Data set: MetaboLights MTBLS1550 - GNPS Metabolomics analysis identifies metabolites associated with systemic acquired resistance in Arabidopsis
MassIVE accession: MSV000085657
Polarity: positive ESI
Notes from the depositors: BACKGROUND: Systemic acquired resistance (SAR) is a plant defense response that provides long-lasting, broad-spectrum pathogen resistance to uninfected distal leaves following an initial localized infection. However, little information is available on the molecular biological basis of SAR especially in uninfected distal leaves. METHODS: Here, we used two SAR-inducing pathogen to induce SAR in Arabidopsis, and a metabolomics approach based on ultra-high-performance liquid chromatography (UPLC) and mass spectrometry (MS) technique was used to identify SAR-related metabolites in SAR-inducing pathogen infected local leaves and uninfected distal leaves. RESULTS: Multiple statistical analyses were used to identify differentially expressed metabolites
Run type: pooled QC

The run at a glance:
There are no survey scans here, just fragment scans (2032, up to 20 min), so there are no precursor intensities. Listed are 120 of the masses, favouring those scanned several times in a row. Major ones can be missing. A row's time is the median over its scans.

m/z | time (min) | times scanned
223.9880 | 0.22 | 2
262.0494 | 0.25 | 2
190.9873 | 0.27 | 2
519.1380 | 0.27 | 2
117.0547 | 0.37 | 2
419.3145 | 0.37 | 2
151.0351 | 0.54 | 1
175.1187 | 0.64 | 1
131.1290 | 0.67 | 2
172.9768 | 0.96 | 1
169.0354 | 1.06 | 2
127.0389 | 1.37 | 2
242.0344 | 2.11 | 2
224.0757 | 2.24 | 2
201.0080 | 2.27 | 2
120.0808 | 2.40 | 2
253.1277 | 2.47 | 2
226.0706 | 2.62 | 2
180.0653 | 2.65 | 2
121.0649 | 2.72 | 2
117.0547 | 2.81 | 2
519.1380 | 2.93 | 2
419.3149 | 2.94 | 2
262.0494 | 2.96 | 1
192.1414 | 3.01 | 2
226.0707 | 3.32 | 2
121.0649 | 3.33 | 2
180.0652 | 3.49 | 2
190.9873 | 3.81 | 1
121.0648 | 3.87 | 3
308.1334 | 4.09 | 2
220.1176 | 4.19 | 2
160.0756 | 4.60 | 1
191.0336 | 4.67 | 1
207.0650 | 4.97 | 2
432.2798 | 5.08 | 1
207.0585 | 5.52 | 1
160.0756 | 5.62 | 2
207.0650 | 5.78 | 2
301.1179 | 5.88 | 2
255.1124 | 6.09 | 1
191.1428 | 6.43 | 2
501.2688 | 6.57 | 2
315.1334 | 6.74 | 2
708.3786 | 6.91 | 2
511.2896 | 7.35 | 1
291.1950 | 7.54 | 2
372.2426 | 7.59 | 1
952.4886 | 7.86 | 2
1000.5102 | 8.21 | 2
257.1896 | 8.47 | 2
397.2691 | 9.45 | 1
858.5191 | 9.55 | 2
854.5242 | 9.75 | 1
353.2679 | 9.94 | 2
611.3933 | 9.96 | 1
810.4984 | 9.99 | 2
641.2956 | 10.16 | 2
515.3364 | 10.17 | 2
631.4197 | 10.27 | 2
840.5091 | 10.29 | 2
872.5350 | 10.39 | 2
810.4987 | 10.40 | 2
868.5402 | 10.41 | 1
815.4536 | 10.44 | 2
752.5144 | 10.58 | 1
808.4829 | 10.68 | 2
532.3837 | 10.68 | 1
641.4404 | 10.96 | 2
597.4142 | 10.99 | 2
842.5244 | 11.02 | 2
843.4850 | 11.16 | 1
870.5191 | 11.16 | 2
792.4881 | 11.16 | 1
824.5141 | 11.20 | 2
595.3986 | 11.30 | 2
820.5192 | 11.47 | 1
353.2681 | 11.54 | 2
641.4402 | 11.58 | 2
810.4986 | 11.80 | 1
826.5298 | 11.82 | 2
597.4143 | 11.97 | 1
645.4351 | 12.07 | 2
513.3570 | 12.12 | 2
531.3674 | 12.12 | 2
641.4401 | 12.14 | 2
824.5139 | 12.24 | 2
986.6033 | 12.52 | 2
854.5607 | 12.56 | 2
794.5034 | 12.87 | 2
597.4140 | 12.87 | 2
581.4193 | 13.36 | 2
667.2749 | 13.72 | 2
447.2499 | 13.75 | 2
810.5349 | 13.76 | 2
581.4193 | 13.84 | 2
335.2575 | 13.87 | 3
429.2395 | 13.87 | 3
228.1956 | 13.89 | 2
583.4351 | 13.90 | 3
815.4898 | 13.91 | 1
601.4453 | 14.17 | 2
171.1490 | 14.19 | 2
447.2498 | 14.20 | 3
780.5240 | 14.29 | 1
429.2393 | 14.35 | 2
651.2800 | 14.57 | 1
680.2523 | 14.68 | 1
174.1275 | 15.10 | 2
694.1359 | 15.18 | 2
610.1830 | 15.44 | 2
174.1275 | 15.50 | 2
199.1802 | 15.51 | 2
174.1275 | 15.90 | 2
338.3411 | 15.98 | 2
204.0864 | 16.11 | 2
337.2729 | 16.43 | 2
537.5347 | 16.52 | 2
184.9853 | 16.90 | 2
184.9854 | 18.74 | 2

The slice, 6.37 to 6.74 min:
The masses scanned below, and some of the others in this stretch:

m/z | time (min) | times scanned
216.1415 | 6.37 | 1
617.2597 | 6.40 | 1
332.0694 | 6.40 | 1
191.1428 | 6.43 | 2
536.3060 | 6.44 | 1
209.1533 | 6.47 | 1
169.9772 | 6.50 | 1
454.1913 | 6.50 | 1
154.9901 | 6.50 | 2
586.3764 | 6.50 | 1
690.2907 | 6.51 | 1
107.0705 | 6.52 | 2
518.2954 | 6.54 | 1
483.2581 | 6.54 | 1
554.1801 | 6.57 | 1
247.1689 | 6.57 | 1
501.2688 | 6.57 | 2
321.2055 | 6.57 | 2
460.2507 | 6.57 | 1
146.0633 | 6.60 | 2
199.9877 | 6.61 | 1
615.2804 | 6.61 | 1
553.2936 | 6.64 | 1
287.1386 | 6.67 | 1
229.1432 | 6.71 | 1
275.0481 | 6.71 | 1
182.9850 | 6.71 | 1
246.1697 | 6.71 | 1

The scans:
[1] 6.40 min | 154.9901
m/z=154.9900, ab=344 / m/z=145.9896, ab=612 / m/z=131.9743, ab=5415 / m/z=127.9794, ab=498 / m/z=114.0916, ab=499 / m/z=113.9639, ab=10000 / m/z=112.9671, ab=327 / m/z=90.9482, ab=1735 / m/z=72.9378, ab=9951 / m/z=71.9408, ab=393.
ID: Likely inorganic or metal-containing ion.

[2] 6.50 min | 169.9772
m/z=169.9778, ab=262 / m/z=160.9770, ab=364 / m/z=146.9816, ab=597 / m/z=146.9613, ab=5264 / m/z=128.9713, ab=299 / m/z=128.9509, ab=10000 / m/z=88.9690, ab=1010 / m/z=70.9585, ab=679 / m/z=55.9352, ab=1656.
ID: Likely inorganic or metal-containing ion.

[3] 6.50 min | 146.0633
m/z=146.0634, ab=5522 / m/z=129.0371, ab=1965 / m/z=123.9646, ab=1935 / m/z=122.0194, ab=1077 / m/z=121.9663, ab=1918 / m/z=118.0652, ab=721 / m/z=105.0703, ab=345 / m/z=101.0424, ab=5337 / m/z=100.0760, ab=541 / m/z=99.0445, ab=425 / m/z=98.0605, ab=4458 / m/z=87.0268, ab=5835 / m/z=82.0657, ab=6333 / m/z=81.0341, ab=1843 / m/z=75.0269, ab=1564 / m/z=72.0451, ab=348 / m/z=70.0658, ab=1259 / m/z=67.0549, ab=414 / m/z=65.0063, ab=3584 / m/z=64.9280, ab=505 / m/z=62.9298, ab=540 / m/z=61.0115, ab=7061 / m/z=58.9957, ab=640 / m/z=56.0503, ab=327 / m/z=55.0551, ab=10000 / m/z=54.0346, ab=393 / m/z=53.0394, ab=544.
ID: Tentatively 5-methylsulfinylpentyl nitrile, C[S+]([O-])CCCCC#N (C6H11NOS, [M+H]+). Class: Sulfoxides.
Annotated peaks: m/z 53.0394 C4H5+ (C2H7NOS lost) | m/z 55.0551 C4H7+ (C2H5NOS lost) | m/z 58.9957 C2H3S+ (C4H9NO lost) | m/z 61.0115 C2H5S+ (C4H7NO lost) | m/z 65.0063 CH5OS+ (C5H7N lost) | m/z 67.0549 C5H7+ (CH5NOS lost) | m/z 70.0658 C4H8N+ (C2H4OS lost) | m/z 75.0269 C3H7S+ (C3H5NO lost) | m/z 81.0341 C5H5O+ | m/z 82.0657 C5H8N+ (CH4OS lost) | m/z 87.0268 C4H7S+ (C2H5NO lost) | m/z 98.0605 C5H8NO+ (CH4S lost) | m/z 100.0760 C5H10NO+ (CH2S lost) | m/z 101.0424 C5H9S+ (CH3NO lost) | m/z 129.0371 C6H9OS+ (NH3 lost) | m/z 146.0634 precursor
Structure candidates for C6H11NOS [M+H]+, most likely first: 5-methylsulfinylpentyl nitrile, C[S+]([O-])CCCCC#N 0.65 | other 0.35

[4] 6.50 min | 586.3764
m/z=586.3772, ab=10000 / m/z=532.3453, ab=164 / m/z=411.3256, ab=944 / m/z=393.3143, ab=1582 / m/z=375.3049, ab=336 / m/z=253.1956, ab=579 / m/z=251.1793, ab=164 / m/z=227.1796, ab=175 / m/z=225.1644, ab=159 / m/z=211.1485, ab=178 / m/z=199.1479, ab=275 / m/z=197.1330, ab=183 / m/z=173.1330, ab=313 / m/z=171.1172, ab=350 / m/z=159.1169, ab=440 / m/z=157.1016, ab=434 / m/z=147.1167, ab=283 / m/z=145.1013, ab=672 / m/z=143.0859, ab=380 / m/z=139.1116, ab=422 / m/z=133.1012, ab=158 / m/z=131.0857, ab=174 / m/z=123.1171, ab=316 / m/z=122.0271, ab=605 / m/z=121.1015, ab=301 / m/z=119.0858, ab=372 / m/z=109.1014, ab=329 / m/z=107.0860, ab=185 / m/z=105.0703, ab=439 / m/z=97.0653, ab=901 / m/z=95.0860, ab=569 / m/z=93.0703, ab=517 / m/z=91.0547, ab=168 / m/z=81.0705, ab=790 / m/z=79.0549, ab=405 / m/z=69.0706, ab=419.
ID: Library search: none. No formula scored well. Mass differences fit 3 H2O to 532.3453. Low-mass fragments fit 173.1330 C13H17+, 171.1172 C13H15+, 159.1169 C12H15+, 157.1016 C12H13+, 147.1167 C11H15+, 145.1013 C11H13+, 143.0859 C11H11+, 139.1116 C9H15O+, 133.1012 C10H13+, 131.0857 C10H11+, 123.1171 C9H15+, 121.1015 C9H13+, 119.0858 C9H11+, 109.1014 C8H13+, 107.0860 C8H11+, 105.0703 C8H9+, 97.0653 C6H9O+, 95.0860 C7H11+, 93.0703 C7H9+, 91.0547 C7H7+, 81.0705 C6H9+, 79.0549 C6H7+.

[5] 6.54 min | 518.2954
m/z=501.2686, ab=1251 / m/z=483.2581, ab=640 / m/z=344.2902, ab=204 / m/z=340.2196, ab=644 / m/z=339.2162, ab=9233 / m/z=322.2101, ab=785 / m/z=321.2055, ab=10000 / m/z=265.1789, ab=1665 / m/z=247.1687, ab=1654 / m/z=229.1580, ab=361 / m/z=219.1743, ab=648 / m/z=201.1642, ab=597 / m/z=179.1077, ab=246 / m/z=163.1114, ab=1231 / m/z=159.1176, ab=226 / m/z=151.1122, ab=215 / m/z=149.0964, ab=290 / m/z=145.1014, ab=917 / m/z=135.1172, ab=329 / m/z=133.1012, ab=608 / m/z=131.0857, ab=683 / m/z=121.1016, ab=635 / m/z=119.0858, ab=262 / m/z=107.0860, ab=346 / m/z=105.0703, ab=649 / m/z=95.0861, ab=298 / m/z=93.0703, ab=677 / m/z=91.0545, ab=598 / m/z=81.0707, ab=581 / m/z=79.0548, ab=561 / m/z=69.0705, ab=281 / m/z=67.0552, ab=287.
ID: Likely formula C25H40O10 ([M+NH4]+, ion C25H44NO10+).

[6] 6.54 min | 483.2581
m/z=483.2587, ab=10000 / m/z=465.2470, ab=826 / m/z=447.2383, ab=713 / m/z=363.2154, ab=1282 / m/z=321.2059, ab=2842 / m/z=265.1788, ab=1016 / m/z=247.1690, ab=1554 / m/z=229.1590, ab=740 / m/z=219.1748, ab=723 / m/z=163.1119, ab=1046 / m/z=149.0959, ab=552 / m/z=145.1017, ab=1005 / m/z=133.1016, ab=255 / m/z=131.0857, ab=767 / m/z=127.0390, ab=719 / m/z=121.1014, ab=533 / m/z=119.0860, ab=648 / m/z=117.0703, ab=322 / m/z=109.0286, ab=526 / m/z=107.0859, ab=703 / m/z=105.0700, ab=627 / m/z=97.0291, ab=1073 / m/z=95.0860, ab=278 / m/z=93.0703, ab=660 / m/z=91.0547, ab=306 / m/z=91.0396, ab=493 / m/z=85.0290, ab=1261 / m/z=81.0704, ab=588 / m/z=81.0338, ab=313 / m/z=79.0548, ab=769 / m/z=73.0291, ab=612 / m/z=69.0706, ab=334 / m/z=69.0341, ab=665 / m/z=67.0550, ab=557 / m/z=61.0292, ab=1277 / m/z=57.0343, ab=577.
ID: Elutes with scan 5, and together they fit one molecule, C25H40O10, as [M+NH4]+ there and [M+H-H2O]+ here. So this ion is probably C25H39O9+.
Annotated peaks: m/z 57.0343 C3H5O+ | m/z 61.0292 C2H5O2+ | m/z 67.0550 C5H7+ | m/z 69.0341 C4H5O+ | m/z 69.0706 C5H9+ | m/z 73.0291 C3H5O2+ | m/z 79.0548 C6H7+ | m/z 81.0338 C5H5O+ | m/z 81.0704 C6H9+ | m/z 85.0290 C4H5O2+ | m/z 91.0396 C3H7O3+ | m/z 91.0547 C7H7+ | m/z 93.0703 C7H9+ | m/z 95.0860 C7H11+ | m/z 97.0291 C5H5O2+ | m/z 105.0700 C8H9+ | m/z 107.0859 C8H11+ | m/z 109.0286 C6H5O2+ | m/z 117.0703 C9H9+ | m/z 119.0860 C9H11+ | m/z 121.1014 C9H13+ | m/z 127.0390 C6H7O3+ | m/z 131.0857 C10H11+ | m/z 133.1016 C10H13+ | m/z 145.1017 C11H13+ | m/z 149.0959 C10H13O+ | m/z 163.1119 C11H15O+ | m/z 219.1748 C15H23O+ | m/z 229.1590 C16H21O+ | m/z 247.1690 C16H23O2+ | m/z 321.2059 C19H29O4+ (C6H10O5 lost) | m/z 447.2383 C25H35O7+ (2 H2O lost) | m/z 483.2587 precursor

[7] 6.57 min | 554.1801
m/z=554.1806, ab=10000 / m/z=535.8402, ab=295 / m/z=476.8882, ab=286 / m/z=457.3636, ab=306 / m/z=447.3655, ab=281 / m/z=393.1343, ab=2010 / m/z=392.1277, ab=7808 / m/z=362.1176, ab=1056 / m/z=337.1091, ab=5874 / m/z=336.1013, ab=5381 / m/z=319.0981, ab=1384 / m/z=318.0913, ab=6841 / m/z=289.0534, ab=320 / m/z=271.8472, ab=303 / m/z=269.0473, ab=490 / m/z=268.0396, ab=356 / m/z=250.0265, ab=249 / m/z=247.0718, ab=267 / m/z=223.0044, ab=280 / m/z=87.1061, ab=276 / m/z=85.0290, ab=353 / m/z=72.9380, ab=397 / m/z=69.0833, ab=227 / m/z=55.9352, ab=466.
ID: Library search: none. Candidate ion formulas, none certain: C24H32N3O10S+ 0.08. Mass differences fit C6H10O5 to 392.1277.

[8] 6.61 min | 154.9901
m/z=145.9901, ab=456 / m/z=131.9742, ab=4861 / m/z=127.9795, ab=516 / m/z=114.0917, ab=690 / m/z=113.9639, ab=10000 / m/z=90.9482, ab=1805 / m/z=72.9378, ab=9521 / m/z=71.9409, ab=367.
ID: Likely inorganic or metal-containing ion.

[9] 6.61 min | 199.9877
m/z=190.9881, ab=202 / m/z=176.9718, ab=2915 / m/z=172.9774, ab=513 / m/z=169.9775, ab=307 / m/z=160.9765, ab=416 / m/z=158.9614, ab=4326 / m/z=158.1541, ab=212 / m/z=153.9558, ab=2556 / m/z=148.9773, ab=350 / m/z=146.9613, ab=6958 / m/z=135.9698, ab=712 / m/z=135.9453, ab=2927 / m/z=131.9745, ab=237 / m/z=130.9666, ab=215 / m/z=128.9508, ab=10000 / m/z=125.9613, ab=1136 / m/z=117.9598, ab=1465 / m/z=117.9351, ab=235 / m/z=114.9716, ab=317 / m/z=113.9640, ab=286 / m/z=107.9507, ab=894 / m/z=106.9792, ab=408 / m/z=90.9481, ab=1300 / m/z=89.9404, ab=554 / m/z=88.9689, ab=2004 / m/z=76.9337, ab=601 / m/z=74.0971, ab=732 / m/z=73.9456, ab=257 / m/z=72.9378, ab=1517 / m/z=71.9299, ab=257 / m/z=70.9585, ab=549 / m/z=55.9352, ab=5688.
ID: Likely inorganic or metal-containing ion.

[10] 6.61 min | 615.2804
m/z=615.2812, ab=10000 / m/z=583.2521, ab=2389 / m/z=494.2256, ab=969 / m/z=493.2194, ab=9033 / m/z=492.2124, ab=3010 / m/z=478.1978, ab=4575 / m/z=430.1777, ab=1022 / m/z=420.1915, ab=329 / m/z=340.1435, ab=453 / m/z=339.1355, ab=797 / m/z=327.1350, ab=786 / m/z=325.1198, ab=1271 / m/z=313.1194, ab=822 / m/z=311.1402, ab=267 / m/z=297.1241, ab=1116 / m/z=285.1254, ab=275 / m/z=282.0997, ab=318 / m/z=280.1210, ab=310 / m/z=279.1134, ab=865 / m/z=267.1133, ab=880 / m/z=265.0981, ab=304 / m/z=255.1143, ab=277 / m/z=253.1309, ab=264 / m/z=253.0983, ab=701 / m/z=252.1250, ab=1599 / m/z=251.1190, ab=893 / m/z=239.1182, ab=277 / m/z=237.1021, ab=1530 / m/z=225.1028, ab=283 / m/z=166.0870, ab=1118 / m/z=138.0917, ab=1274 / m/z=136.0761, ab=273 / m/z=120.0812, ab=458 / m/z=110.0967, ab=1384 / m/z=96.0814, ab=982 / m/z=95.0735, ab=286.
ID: Likely formula C34H38N4O7 ([M+H]+, ion C34H39N4O7+). Class: Tetrapyrroles and derivatives.
Annotated peaks: m/z 96.0814 C6H10N+ | m/z 110.0967 C7H12N+ | m/z 120.0812 C8H10N+ | m/z 138.0917 C8H12NO+ | m/z 166.0870 C9H12NO2+ | m/z 237.1021 C15H13N2O+ | m/z 251.1190 C16H15N2O+ | m/z 253.0983 C15H13N2O2+ | m/z 267.1133 C16H15N2O2+ | m/z 279.1134 C17H15N2O2+ | m/z 297.1241 C17H17N2O3+ | m/z 313.1194 C17H17N2O4+ | m/z 325.1198 C18H17N2O4+ | m/z 327.1350 C18H19N2O4+ | m/z 339.1355 C19H19N2O4+ | m/z 430.1777 C25H24N3O4+ (C9H15NO3 lost) | m/z 478.1978 C26H28N3O6+ (C8H11NO lost) | m/z 492.2124 C27H30N3O6+ (C7H9NO lost) | m/z 615.2812 precursor

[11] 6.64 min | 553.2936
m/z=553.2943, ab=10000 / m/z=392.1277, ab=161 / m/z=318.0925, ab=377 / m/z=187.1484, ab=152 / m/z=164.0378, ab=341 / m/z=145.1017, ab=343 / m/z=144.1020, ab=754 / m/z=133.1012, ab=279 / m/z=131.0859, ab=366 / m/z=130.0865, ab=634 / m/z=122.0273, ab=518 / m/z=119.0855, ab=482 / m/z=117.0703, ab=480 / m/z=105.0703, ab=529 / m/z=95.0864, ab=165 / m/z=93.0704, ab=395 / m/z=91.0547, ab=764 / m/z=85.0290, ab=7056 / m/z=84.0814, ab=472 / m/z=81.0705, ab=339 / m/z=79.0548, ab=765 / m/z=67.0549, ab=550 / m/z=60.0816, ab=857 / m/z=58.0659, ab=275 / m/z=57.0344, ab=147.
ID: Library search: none. Candidate ion formulas, none certain: C28H45N2O7S+ 0.44. Low-mass fragments fit 144.1020 C7H14NO2+, 131.0859 C10H11+, 130.0865 C6H12NO2+, 119.0855 C9H11+, 117.0703 C9H9+, 105.0703 C8H9+, 93.0704 C7H9+, 91.0547 C7H7+, 85.0290 C4H5O2+, 84.0814 C5H10N+, 79.0548 C6H7+, 67.0549 C5H7+.

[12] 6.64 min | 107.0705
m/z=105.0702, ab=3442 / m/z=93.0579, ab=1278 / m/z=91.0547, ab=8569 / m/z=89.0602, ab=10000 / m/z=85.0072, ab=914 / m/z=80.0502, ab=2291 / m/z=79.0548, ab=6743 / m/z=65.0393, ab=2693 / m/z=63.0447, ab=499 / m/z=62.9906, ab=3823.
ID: [M+H]+ of C4H10O3, probably Diethylene glycol, OCCOCCO. Much of the strong signal is not assigned to this ion.

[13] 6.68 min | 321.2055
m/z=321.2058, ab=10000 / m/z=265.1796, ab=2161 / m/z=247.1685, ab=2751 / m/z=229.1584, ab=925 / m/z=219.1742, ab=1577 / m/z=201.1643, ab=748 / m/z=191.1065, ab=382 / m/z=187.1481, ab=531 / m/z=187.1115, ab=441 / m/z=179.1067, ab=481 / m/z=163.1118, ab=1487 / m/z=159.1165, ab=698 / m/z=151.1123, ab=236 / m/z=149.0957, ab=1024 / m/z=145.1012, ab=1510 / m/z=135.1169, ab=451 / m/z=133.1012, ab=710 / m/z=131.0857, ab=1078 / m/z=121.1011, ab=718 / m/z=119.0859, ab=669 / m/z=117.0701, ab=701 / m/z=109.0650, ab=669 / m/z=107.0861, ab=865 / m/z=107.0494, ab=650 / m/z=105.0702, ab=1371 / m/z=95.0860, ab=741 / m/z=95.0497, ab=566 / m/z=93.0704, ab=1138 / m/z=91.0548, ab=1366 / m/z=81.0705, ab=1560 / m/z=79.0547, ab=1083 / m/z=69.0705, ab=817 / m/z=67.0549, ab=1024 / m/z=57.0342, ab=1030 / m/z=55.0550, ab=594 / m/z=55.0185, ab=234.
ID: The ion is C19H29O4+.
Annotated peaks: m/z 55.0185 C3H3O+ | m/z 55.0550 C4H7+ | m/z 57.0342 C3H5O+ | m/z 67.0549 C5H7+ | m/z 69.0705 C5H9+ | m/z 79.0547 C6H7+ | m/z 81.0705 C6H9+ | m/z 91.0548 C7H7+ | m/z 93.0704 C7H9+ | m/z 95.0497 C6H7O+ | m/z 95.0860 C7H11+ | m/z 105.0702 C8H9+ | m/z 107.0494 C7H7O+ | m/z 107.0861 C8H11+ | m/z 109.0650 C7H9O+ | m/z 117.0701 C9H9+ | m/z 119.0859 C9H11+ | m/z 121.1011 C9H13+ | m/z 131.0857 C10H11+ (C9H18O4 lost) | m/z 133.1012 C10H13+ (C9H16O4 lost) | m/z 135.1169 C10H15+ (C9H14O4 lost) | m/z 145.1012 C11H13+ (C8H16O4 lost) | m/z 149.0957 C10H13O+ (C9H16O3 lost) | m/z 151.1123 C10H15O+ (C9H14O3 lost) | m/z 159.1165 C12H15+ (C7H14O4 lost) | m/z 163.1118 C11H15O+ (C8H14O3 lost) | m/z 179.1067 C11H15O2+ (C8H14O2 lost) | m/z 187.1115 C13H15O+ (C6H14O3 lost) | m/z 187.1481 C14H19+ (C5H10O4 lost) | m/z 191.1065 C12H15O2+ (C7H14O2 lost) | m/z 201.1643 C15H21+ (C4H8O4 lost) | m/z 219.1742 C15H23O+ (C4H6O3 lost) | m/z 229.1584 C16H21O+ (C3H8O3 lost) | m/z 265.1796 C16H25O3+ (C3H4O lost) | m/z 321.2058 precursor

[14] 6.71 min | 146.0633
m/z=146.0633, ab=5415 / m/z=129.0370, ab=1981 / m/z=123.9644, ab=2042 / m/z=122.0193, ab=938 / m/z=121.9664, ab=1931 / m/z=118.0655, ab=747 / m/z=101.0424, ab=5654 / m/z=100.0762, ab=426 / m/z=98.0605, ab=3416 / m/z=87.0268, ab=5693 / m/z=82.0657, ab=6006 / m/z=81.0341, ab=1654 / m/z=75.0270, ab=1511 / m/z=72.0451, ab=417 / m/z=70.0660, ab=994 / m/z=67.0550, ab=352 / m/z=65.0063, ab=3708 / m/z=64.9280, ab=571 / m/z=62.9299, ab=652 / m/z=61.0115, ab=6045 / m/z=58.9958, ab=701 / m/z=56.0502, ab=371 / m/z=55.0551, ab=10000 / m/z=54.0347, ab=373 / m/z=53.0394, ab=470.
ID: Tentatively 5-methylsulfinylpentyl nitrile, C[S+]([O-])CCCCC#N (C6H11NOS, [M+H]+).
Annotated peaks: m/z 53.0394 C4H5+ (C2H7NOS lost) | m/z 55.0551 C4H7+ (C2H5NOS lost) | m/z 58.9958 C2H3S+ (C4H9NO lost) | m/z 61.0115 C2H5S+ (C4H7NO lost) | m/z 65.0063 CH5OS+ (C5H7N lost) | m/z 70.0660 C4H8N+ (C2H4OS lost) | m/z 72.0451 C3H6NO+ (C3H6S lost) | m/z 75.0270 C3H7S+ (C3H5NO lost) | m/z 81.0341 C5H5O+ | m/z 82.0657 C5H8N+ (CH4OS lost) | m/z 87.0268 C4H7S+ (C2H5NO lost) | m/z 98.0605 C5H8NO+ (CH4S lost) | m/z 100.0762 C5H10NO+ (CH2S lost) | m/z 101.0424 C5H9S+ (CH3NO lost) | m/z 129.0370 C6H9OS+ (NH3 lost) | m/z 146.0633 precursor
Structure candidates for C6H11NOS [M+H]+, most likely first: 5-methylsulfinylpentyl nitrile, C[S+]([O-])CCCCC#N 0.54 | other 0.46

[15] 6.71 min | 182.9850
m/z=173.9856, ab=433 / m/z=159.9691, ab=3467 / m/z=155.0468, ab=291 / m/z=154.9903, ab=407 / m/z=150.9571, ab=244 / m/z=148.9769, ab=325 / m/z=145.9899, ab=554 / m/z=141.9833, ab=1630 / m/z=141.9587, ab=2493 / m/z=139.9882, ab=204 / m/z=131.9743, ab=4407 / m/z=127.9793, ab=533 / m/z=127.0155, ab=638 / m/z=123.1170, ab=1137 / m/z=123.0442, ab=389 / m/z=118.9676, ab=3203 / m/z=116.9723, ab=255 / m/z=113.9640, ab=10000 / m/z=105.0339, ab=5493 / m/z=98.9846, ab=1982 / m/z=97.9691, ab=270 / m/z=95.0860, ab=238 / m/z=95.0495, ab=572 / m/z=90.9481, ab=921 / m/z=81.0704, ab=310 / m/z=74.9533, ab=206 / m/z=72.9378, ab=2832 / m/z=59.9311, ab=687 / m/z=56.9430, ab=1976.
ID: Likely inorganic or metal-containing ion.

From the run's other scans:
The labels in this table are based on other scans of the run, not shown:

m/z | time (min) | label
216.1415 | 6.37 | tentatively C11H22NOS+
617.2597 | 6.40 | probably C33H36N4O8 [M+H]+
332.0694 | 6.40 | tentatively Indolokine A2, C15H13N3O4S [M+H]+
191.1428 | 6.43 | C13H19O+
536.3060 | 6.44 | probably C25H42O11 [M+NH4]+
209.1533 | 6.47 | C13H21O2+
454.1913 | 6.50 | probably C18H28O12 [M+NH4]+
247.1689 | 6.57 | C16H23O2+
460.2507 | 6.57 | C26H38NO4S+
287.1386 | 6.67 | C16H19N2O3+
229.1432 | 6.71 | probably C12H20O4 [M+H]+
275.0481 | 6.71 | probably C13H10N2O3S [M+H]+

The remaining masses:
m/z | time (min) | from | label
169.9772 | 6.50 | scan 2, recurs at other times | probably an inorganic or metal-containing ion (perhaps background, or a peak's tail)
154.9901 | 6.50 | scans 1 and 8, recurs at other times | probably an inorganic or metal-containing ion (perhaps background, or a peak's tail)
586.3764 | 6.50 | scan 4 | not assigned
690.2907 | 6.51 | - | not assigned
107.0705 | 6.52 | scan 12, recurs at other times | likely Diethylene glycol, C4H10O3 [M+H]+ (the spectrum may be mixed), usually a lab contaminant (perhaps background, or a peak's tail)
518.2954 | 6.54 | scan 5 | probably C25H40O10 [M+NH4]+
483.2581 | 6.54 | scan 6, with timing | probably [M+H-H2O]+ of the molecule that gives 518.2954 (C25H40O10)
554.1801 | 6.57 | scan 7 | not assigned
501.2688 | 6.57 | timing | probably [M+H]+ of the molecule that gives 518.2954 (C25H40O10)
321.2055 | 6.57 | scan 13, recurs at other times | C19H29O4+ (perhaps background, or a peak's tail)
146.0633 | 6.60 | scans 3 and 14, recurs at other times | tentatively 5-methylsulfinylpentyl nitrile, C6H11NOS [M+H]+ (perhaps background, or a peak's tail)
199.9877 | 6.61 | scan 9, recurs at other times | probably an inorganic or metal-containing ion (perhaps background, or a peak's tail)
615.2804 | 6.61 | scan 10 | probably C34H38N4O7 [M+H]+
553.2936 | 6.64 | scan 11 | not assigned
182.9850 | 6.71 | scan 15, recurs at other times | probably an inorganic or metal-containing ion (perhaps background, or a peak's tail)
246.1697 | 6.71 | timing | probably [M+NH4]+ of the molecule that gives 229.1432 (C12H20O4)

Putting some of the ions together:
- At 6.54 min, 3 masses probably come from one molecule, C25H40O10: 518.2954 [M+NH4]+, 501.2688 [M+H]+ and 483.2581 [M+H-H2O]+.
- At 6.71 min, 2 masses probably come from one molecule, C12H20O4: 229.1432 [M+H]+ and 246.1697 [M+NH4]+.